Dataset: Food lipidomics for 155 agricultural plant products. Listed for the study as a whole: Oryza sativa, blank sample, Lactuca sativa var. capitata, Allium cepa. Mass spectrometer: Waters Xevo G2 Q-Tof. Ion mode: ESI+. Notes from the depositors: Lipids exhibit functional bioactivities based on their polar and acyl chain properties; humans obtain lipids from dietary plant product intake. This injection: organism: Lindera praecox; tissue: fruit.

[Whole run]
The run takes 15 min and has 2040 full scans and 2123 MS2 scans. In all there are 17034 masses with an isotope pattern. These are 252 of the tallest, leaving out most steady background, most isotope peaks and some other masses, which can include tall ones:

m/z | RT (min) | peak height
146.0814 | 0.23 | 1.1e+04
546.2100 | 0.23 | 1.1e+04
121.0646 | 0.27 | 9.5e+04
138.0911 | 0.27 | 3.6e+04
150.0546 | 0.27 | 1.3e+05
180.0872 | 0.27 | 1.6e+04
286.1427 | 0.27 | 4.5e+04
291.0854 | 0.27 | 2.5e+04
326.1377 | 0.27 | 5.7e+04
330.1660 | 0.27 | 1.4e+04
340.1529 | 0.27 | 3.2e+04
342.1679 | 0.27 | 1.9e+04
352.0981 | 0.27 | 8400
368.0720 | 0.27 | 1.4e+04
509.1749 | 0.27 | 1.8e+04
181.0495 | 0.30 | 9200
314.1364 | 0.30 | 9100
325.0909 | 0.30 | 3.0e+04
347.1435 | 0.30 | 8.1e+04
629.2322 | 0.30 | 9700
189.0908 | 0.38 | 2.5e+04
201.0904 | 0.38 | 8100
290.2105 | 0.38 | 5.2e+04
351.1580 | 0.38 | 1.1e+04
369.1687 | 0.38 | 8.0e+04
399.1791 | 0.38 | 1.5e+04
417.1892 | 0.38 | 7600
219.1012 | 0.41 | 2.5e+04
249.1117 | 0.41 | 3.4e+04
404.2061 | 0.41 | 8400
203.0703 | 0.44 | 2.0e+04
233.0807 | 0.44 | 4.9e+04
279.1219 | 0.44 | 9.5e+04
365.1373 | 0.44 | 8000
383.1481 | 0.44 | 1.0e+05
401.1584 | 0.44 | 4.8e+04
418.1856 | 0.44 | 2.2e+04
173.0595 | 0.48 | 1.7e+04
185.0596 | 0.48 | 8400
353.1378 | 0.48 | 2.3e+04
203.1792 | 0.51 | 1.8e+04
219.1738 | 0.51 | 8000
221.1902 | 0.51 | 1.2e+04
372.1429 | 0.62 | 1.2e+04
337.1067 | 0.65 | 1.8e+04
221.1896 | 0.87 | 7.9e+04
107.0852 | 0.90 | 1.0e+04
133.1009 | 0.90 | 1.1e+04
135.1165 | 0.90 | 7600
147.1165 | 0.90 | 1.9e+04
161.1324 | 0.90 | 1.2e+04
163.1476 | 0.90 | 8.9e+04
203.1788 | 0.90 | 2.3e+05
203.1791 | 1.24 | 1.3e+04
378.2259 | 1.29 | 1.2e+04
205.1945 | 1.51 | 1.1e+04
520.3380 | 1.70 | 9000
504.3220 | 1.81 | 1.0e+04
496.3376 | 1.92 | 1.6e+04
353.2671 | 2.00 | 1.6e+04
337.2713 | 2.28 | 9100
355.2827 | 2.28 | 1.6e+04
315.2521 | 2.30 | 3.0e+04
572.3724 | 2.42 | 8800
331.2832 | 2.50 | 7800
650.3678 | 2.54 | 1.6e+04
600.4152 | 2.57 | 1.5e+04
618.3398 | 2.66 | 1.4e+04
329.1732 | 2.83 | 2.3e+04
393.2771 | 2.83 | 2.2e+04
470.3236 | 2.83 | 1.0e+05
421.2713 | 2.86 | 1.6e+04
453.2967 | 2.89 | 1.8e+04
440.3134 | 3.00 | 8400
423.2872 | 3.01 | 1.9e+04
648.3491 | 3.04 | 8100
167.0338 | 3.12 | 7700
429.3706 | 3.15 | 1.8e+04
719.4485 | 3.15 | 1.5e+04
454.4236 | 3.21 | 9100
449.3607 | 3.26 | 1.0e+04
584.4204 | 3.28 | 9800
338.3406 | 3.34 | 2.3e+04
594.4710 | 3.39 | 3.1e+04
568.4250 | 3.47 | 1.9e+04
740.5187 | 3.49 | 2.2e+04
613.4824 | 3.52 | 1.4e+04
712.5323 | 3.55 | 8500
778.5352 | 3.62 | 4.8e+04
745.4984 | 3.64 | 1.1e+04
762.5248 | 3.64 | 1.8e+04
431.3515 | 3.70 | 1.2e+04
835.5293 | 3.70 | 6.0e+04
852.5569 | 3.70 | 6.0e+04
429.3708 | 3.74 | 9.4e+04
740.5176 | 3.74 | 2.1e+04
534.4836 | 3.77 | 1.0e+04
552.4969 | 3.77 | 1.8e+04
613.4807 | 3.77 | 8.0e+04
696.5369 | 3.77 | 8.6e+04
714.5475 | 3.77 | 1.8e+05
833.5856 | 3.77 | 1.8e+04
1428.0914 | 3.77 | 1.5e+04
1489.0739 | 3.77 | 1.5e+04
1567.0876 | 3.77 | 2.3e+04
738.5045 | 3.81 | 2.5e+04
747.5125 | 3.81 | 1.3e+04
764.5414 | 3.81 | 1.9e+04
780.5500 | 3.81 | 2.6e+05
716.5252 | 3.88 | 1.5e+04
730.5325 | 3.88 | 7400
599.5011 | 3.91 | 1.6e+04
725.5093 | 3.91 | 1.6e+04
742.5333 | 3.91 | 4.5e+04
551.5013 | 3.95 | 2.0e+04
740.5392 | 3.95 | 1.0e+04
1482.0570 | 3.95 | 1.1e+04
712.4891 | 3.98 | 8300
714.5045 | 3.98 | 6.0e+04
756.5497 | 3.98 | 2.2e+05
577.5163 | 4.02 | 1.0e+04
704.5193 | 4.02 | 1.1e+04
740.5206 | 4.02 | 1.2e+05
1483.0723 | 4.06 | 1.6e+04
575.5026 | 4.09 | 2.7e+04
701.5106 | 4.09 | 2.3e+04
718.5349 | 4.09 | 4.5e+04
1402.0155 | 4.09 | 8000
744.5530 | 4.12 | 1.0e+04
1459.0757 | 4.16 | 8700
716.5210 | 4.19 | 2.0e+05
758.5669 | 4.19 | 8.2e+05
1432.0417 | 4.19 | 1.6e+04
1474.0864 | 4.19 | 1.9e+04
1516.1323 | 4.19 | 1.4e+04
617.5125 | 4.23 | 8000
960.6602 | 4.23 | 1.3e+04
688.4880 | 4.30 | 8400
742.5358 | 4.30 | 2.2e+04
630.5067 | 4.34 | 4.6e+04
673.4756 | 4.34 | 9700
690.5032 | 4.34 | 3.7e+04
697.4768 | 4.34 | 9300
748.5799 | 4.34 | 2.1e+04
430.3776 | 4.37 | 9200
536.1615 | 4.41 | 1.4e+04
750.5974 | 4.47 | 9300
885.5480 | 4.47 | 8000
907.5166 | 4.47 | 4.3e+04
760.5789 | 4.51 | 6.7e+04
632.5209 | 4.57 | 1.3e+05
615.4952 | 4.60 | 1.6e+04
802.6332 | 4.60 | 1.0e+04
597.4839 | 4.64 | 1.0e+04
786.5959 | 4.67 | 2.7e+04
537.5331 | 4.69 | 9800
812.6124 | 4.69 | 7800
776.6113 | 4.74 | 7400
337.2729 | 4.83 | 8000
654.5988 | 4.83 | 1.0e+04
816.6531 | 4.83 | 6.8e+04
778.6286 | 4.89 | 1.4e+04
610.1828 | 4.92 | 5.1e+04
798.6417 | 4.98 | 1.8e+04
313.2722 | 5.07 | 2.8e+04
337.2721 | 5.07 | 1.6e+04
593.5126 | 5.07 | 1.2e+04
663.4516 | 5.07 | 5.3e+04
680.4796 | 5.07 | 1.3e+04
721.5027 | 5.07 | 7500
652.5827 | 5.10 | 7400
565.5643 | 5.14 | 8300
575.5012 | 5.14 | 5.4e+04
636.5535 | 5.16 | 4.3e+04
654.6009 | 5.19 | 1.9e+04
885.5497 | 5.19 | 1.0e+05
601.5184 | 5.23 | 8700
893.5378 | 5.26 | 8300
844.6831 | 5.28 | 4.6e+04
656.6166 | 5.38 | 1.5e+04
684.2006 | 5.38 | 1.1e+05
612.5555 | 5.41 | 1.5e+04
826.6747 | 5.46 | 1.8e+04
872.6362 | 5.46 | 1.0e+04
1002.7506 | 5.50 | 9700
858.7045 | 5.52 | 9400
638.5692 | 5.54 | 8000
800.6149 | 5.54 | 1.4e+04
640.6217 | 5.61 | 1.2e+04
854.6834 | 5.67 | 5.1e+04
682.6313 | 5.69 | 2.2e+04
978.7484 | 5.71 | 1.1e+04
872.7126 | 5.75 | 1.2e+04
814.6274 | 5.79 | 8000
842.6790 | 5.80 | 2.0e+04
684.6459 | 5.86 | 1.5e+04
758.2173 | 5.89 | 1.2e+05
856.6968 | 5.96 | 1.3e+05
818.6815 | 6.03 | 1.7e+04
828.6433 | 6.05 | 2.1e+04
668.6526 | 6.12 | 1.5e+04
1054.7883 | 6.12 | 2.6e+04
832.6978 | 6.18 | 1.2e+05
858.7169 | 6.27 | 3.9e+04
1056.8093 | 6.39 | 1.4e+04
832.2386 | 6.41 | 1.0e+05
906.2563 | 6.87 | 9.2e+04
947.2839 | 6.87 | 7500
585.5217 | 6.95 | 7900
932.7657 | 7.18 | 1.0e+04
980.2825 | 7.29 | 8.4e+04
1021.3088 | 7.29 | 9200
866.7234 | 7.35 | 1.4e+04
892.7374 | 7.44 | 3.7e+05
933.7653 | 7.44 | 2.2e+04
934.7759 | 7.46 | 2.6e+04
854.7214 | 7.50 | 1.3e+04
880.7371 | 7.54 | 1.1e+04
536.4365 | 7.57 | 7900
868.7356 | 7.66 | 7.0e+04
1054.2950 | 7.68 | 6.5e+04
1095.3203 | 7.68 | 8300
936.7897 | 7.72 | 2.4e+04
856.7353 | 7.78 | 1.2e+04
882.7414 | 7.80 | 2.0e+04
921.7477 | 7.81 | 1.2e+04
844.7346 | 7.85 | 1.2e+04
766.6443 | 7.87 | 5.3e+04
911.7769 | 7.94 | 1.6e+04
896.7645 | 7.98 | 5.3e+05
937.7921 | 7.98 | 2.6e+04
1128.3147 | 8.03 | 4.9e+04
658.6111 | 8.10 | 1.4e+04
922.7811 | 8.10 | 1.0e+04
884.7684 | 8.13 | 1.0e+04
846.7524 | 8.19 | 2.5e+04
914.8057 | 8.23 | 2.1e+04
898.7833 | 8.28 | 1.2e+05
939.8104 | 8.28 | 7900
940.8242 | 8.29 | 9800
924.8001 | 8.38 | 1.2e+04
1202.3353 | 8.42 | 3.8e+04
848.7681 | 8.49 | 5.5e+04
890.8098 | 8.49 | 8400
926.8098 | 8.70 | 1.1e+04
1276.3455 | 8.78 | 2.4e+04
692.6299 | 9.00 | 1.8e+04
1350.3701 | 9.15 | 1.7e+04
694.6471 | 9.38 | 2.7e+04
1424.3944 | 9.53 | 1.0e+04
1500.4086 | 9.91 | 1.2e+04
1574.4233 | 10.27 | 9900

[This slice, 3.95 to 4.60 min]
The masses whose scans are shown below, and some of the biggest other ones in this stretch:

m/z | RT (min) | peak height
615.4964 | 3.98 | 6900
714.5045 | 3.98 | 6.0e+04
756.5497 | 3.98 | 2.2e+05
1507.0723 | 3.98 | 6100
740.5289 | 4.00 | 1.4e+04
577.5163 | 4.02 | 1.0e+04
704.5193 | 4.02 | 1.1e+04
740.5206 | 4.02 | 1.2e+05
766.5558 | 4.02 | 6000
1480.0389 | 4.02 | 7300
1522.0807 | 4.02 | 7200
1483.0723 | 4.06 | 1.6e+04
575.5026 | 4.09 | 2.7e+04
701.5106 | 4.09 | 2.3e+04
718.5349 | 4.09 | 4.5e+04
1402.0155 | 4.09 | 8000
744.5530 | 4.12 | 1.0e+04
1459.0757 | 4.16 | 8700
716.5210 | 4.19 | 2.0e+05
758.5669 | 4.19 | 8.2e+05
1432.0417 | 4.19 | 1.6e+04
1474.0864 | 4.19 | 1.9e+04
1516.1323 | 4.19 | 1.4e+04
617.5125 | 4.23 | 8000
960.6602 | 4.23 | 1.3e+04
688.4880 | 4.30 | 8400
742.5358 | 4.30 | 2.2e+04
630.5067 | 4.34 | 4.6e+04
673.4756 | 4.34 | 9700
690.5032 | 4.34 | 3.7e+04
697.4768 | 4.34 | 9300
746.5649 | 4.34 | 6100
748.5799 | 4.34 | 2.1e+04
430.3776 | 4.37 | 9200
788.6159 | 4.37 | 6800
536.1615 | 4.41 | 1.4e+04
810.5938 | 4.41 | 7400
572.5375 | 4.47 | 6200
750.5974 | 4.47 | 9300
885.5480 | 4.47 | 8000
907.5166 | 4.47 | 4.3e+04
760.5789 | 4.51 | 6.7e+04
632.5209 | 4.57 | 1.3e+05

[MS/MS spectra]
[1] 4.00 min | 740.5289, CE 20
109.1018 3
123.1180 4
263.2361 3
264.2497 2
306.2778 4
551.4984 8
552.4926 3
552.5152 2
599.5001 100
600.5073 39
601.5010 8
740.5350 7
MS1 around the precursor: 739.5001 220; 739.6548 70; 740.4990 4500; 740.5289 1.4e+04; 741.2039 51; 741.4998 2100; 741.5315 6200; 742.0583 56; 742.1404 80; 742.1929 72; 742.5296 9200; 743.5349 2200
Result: Ion formula C41H75NO8P+; adduct and structure open.
Peaks:
m/z 600.5073 C35H71NO4P+
m/z 599.5001 C39H67O4+

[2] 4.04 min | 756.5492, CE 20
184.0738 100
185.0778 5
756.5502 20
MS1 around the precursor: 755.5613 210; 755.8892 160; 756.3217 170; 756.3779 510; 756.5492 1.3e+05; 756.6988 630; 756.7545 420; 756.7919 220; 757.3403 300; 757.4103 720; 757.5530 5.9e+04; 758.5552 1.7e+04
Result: Likely formula C42H78NO8P ([M+H]+, ion C42H79NO8P+). Class: Glycerophospholipids.

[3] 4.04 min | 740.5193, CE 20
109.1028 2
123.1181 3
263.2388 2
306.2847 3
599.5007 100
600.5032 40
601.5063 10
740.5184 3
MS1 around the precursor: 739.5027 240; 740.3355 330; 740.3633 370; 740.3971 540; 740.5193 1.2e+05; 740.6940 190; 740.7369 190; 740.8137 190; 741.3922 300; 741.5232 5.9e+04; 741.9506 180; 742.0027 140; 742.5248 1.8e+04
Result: PE 36:4, C41H74NO8P, [M+H]+; phosphatidylethanolamine by its class-specific fragments.
Peaks:
m/z 740.5184 precursor
m/z 599.5007 C39H67O4+

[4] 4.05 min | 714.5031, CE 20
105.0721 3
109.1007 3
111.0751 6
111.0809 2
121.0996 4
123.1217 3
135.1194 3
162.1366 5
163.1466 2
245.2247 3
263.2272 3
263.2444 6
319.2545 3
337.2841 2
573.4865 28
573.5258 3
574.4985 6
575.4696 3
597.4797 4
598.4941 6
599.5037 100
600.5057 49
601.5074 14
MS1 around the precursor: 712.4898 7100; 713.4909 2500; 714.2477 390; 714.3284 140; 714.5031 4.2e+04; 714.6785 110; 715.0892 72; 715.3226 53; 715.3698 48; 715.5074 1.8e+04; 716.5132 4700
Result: Ion formula C39H73NO8P+; adduct and structure open.
Peaks:
m/z 598.4941 C35H69NO4P+
m/z 573.4865 C37H65O4+

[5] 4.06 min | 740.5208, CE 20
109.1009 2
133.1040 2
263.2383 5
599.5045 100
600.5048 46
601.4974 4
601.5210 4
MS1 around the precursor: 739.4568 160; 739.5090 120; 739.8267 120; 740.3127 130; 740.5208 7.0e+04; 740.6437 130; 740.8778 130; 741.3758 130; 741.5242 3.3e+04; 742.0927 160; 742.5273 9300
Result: PE 36:4, C41H74NO8P, [M+H]+; phosphatidylethanolamine by its class-specific fragments. Sum composition; the individual chains are not resolved.
Peaks:
m/z 601.5210 C39H69O4+
m/z 601.4974 C35H70O5P+
m/z 599.5045 C39H67O4+
m/z 263.2383 C18H31O+

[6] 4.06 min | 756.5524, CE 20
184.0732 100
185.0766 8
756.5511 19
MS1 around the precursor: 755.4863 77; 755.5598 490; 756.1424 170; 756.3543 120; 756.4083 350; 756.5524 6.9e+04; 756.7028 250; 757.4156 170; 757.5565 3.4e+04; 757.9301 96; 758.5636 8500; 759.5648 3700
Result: Likely formula C42H78NO8P ([M+H]+, ion C42H79NO8P+).
Peaks:
m/z 756.5511 precursor
m/z 184.0732 C5H15NO4P+

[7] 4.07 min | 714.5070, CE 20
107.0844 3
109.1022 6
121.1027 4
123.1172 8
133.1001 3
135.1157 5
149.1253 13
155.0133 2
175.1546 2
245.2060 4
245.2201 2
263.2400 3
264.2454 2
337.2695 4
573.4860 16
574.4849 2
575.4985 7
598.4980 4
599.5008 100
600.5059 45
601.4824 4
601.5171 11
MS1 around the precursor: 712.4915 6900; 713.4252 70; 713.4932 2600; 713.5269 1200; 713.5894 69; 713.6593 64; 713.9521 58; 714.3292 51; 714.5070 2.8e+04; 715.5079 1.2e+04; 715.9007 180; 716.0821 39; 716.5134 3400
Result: Ion formula C39H73NO8P+; adduct and structure open. Class: Glycerophospholipids.
Peaks:
m/z 601.4824 C38H65O5+
m/z 573.4860 C37H65O4+
m/z 135.1157 C10H15+
m/z 123.1172 C9H15+
m/z 109.1022 C8H13+

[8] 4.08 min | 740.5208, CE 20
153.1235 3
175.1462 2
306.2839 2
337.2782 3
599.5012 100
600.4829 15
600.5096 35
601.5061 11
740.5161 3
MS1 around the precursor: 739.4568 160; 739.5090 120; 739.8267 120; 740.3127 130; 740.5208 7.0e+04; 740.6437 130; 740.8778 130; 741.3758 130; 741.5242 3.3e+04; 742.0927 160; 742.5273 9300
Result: Lipid: PE 36:4 (C41H74NO8P, [M+H]+). Only the total of carbons and double bonds is known.
Peaks:
m/z 740.5161 precursor
m/z 600.5096 C35H71NO4P+
m/z 599.5012 C39H67O4+

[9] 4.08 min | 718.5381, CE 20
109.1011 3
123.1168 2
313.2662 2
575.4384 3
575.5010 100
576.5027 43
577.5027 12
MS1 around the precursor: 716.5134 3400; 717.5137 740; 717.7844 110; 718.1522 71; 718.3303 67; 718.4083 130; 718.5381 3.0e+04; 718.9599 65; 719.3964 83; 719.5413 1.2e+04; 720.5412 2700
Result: [M+NH4]+ of C39H73O8P; a weak lead is CCCCCC=CCC=CCCCCCCCCCC(=O)OC(COC(=O)CCCCCCCCCCCCC)COP(=O)(O)OCC or something close to it. Class: Glycerophospholipids. Another ion of the same compound would help confirm this.

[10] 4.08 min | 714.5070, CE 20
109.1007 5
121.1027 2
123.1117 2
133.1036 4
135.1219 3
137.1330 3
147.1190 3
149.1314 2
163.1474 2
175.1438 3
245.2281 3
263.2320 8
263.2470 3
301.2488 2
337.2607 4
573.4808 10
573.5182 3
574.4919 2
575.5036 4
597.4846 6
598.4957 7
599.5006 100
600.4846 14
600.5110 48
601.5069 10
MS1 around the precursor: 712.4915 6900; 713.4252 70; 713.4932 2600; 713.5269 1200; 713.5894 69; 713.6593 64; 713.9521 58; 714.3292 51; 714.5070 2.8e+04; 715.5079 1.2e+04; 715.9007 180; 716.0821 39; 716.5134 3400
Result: Ion formula C39H73NO8P+; adduct and structure open.
Peaks:
m/z 600.5110 C35H71NO4P+
m/z 598.4957 C35H69NO4P+
m/z 575.5036 C37H67O4+
m/z 109.1007 C8H13+

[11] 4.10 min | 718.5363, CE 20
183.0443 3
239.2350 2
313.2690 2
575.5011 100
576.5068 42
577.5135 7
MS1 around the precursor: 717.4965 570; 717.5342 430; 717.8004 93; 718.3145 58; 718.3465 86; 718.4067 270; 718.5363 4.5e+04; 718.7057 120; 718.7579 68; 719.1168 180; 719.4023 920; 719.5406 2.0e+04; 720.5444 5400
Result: Ion formula C39H77NO8P+; adduct and structure open. Another ion of the same compound would help confirm this.

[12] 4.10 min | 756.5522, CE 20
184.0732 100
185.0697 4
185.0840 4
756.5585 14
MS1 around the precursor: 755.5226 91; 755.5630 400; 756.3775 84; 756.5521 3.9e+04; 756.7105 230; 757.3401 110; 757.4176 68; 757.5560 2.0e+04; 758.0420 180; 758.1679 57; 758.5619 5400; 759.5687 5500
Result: Likely formula C42H78NO8P ([M+H]+, ion C42H79NO8P+).
Peaks:
m/z 756.5585 precursor
m/z 184.0732 C5H15NO4P+

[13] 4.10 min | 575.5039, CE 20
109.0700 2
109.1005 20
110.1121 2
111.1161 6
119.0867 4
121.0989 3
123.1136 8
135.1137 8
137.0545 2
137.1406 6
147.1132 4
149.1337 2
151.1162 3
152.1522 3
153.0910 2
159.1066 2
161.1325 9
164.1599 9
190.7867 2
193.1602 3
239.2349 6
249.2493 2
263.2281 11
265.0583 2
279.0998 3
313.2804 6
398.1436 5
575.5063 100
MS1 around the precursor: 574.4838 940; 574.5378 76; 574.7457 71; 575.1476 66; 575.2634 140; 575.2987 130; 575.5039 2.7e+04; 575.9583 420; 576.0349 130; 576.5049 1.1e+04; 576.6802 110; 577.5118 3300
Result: Appears at about the same time as scan 9, which has this ion among its fragments, so it may be a piece formed before the scan. Without that clue: Low-mass fragments fit 149.1337 C11H17+, 111.1161 C8H15+.

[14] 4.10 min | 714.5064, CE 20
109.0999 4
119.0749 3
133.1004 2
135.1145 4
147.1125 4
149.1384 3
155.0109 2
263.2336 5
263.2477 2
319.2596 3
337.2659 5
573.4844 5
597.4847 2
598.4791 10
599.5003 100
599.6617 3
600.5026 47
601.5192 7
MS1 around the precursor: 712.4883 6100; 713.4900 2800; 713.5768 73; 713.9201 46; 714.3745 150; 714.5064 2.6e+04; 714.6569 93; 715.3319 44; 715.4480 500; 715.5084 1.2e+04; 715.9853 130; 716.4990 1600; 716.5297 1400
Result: Ion formula C39H73NO8P+; adduct and structure open. Class: Glycerophospholipids.
Peaks:
m/z 573.4844 C37H65O4+

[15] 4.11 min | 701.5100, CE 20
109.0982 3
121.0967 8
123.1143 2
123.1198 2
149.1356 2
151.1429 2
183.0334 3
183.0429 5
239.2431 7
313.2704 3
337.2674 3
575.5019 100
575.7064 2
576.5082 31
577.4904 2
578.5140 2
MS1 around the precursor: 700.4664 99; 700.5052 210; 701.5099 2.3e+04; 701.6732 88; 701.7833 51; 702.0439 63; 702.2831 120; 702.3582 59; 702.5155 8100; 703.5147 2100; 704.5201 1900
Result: Appears at about the same time as scan 9, and together they fit one molecule, C39H73O8P, as [M+NH4]+ there and [M+H]+ here. From this scan alone: [M+H]+ of C39H73O8P; a weak lead is 1-palmitoyl-2-linoleoyl-glycero-3-phosphoethanol, CCCCCC=CCC=CCCCCCCCC(=O)OC(COC(=O)CCCCCCCCCCCCCCC)COP(=O)(O)OCC or something close to it. Class: Glycerophospholipids.
Peaks:
m/z 575.5019 C37H67O4+

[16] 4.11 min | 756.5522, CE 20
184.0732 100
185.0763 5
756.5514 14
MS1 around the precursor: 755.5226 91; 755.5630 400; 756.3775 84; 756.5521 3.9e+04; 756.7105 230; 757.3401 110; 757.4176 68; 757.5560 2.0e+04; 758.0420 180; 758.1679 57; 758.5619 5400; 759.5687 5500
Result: Likely formula C42H78NO8P ([M+H]+, ion C42H79NO8P+).
Peaks:
m/z 756.5514 precursor
m/z 184.0732 C5H15NO4P+

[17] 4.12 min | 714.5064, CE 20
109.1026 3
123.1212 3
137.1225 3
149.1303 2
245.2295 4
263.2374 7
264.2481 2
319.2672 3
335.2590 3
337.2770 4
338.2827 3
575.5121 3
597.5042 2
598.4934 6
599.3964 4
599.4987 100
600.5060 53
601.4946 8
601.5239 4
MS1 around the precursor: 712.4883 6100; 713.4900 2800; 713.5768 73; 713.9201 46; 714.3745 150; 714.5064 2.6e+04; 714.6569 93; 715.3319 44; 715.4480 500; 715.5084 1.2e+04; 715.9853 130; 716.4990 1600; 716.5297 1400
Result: Ion formula C39H73NO8P+; adduct and structure open. Class: Glycerophospholipids.
Peaks:
m/z 601.4946 C35H70O5P+
m/z 600.5060 C35H71NO4P+
m/z 598.4934 C35H69NO4P+
m/z 263.2374 C18H31O+

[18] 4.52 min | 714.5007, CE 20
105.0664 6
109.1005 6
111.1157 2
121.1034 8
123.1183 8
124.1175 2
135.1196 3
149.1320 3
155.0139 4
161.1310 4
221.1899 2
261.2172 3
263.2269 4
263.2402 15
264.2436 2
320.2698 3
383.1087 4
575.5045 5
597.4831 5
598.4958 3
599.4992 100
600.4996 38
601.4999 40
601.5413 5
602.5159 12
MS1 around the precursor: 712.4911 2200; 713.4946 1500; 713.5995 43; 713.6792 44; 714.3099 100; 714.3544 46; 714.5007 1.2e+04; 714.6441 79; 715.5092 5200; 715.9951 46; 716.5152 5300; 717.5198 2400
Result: Ion formula C39H73NO8P+; adduct and structure open.
Peaks:
m/z 602.5159 C38H68NO4+
m/z 575.5045 C37H67O4+
m/z 123.1183 C9H15+
m/z 109.1005 C8H13+

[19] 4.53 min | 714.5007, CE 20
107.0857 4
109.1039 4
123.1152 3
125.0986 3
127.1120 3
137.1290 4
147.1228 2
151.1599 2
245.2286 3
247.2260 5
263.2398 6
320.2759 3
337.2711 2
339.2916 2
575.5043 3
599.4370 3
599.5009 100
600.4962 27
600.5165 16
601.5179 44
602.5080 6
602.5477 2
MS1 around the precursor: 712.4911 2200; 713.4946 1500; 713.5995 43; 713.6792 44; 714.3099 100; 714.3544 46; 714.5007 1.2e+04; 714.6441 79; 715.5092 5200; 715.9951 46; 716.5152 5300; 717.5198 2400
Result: Ion formula C39H73NO8P+; adduct and structure open. Class: Glycerophospholipids.
Peaks:
m/z 247.2260 C14H31O3+
m/z 107.0857 C8H11+

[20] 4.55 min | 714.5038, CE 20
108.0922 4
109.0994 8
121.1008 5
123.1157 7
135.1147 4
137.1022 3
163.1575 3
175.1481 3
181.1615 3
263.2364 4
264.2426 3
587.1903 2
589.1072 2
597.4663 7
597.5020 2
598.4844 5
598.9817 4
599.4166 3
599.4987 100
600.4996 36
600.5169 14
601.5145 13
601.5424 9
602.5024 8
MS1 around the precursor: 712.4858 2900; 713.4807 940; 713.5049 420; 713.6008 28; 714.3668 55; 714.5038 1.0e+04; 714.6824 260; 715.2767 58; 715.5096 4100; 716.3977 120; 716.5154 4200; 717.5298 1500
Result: Ion formula C39H73NO8P+; adduct and structure open.
Peaks:
m/z 123.1157 C9H15+
m/z 121.1008 C9H13+

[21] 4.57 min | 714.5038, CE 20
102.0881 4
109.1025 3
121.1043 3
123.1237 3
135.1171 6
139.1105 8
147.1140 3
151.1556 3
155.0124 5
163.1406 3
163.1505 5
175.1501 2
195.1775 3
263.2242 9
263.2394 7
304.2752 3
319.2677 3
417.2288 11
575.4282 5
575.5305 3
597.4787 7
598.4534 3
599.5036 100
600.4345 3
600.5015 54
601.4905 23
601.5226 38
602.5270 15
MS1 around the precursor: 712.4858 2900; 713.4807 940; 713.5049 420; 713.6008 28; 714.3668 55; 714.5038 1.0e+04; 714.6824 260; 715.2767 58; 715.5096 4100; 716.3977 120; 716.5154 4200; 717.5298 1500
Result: Ion formula C39H73NO8P+; adduct and structure open.
Peaks:
m/z 600.5015 C38H66NO4+
m/z 263.2394 C18H31O+
m/z 139.1105 C9H15O+
m/z 135.1171 C10H15+

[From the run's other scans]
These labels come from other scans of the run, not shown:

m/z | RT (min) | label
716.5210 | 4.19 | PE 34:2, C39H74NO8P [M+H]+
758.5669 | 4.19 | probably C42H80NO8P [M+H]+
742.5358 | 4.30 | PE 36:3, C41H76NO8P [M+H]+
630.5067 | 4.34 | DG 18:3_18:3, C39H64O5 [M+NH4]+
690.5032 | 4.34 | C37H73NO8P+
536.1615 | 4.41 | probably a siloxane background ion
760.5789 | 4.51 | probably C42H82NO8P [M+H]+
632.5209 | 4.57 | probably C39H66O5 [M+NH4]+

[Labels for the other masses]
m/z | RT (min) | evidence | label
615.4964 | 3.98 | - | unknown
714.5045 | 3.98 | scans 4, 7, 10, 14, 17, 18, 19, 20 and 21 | C39H73NO8P+
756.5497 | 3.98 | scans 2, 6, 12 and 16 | probably C42H78NO8P [M+H]+
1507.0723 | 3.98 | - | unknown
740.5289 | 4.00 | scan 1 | C41H75NO8P+
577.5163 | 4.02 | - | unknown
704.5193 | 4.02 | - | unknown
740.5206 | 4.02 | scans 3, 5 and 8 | PE 36:4, C41H74NO8P [M+H]+
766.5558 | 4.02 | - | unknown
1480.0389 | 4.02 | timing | probably [2M+H]+ of the molecule that gives 740.5206 (PE 36:4)
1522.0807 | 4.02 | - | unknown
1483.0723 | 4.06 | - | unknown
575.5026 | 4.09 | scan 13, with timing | probably an in-source fragment of the molecule that gives 718.5349 (C39H73O8P)
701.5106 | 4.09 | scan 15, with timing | tentatively 1-palmitoyl-2-linoleoyl-glycero-3-phosphoethanol or an isomer, C39H73O8P [M+H]+, though it may just be [M+H]+ of the molecule that gives 718.5349 (C39H73O8P)
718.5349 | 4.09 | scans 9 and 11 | tentatively CCCCCC=CCC=CCCCCCCCCCC(=O)OC(COC(=O)CCCCCCCCCCCCC)COP(=O)(O)OCC or an isomer, C39H73O8P [M+NH4]+
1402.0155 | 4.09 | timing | probably [2M+H]+ of the molecule that gives 718.5349 (C39H73O8P)
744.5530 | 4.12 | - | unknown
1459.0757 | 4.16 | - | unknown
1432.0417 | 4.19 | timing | probably [2M+H]+ of the molecule that gives 716.5210 (PE 34:2)
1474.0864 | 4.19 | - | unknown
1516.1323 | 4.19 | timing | probably [2M+H]+ of the molecule that gives 758.5669 (C42H80NO8P)
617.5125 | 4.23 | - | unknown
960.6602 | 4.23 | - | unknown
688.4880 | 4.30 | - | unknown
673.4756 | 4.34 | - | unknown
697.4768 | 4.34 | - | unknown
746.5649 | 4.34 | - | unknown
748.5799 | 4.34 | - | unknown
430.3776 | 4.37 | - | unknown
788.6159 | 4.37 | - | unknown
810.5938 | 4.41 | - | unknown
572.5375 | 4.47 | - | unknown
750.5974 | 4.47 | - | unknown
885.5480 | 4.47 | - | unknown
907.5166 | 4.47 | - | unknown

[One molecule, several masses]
- At 4.02 min, 2 masses probably come from one molecule, PE 36:4 (C41H74NO8P): 740.5206 [M+H]+ and 1480.0389 [2M+H]+.
- At 4.09 min, 3 masses probably come from one molecule, tentatively CCCCCC=CCC=CCCCCCCCCCC(=O)OC(COC(=O)CCCCCCCCCCCCC)COP(=O)(O)OCC or an isomer (C39H73O8P): 718.5349 [M+NH4]+, 1402.0155 [2M+H]+ and 575.5026 fragment.
- At 4.19 min, 2 masses probably come from one molecule, PE 34:2 (C39H74NO8P): 716.5210 [M+H]+ and 1432.0417 [2M+H]+.
- At 4.19 min, 2 masses probably come from one molecule, C42H80NO8P: 758.5669 [M+H]+ and 1516.1323 [2M+H]+.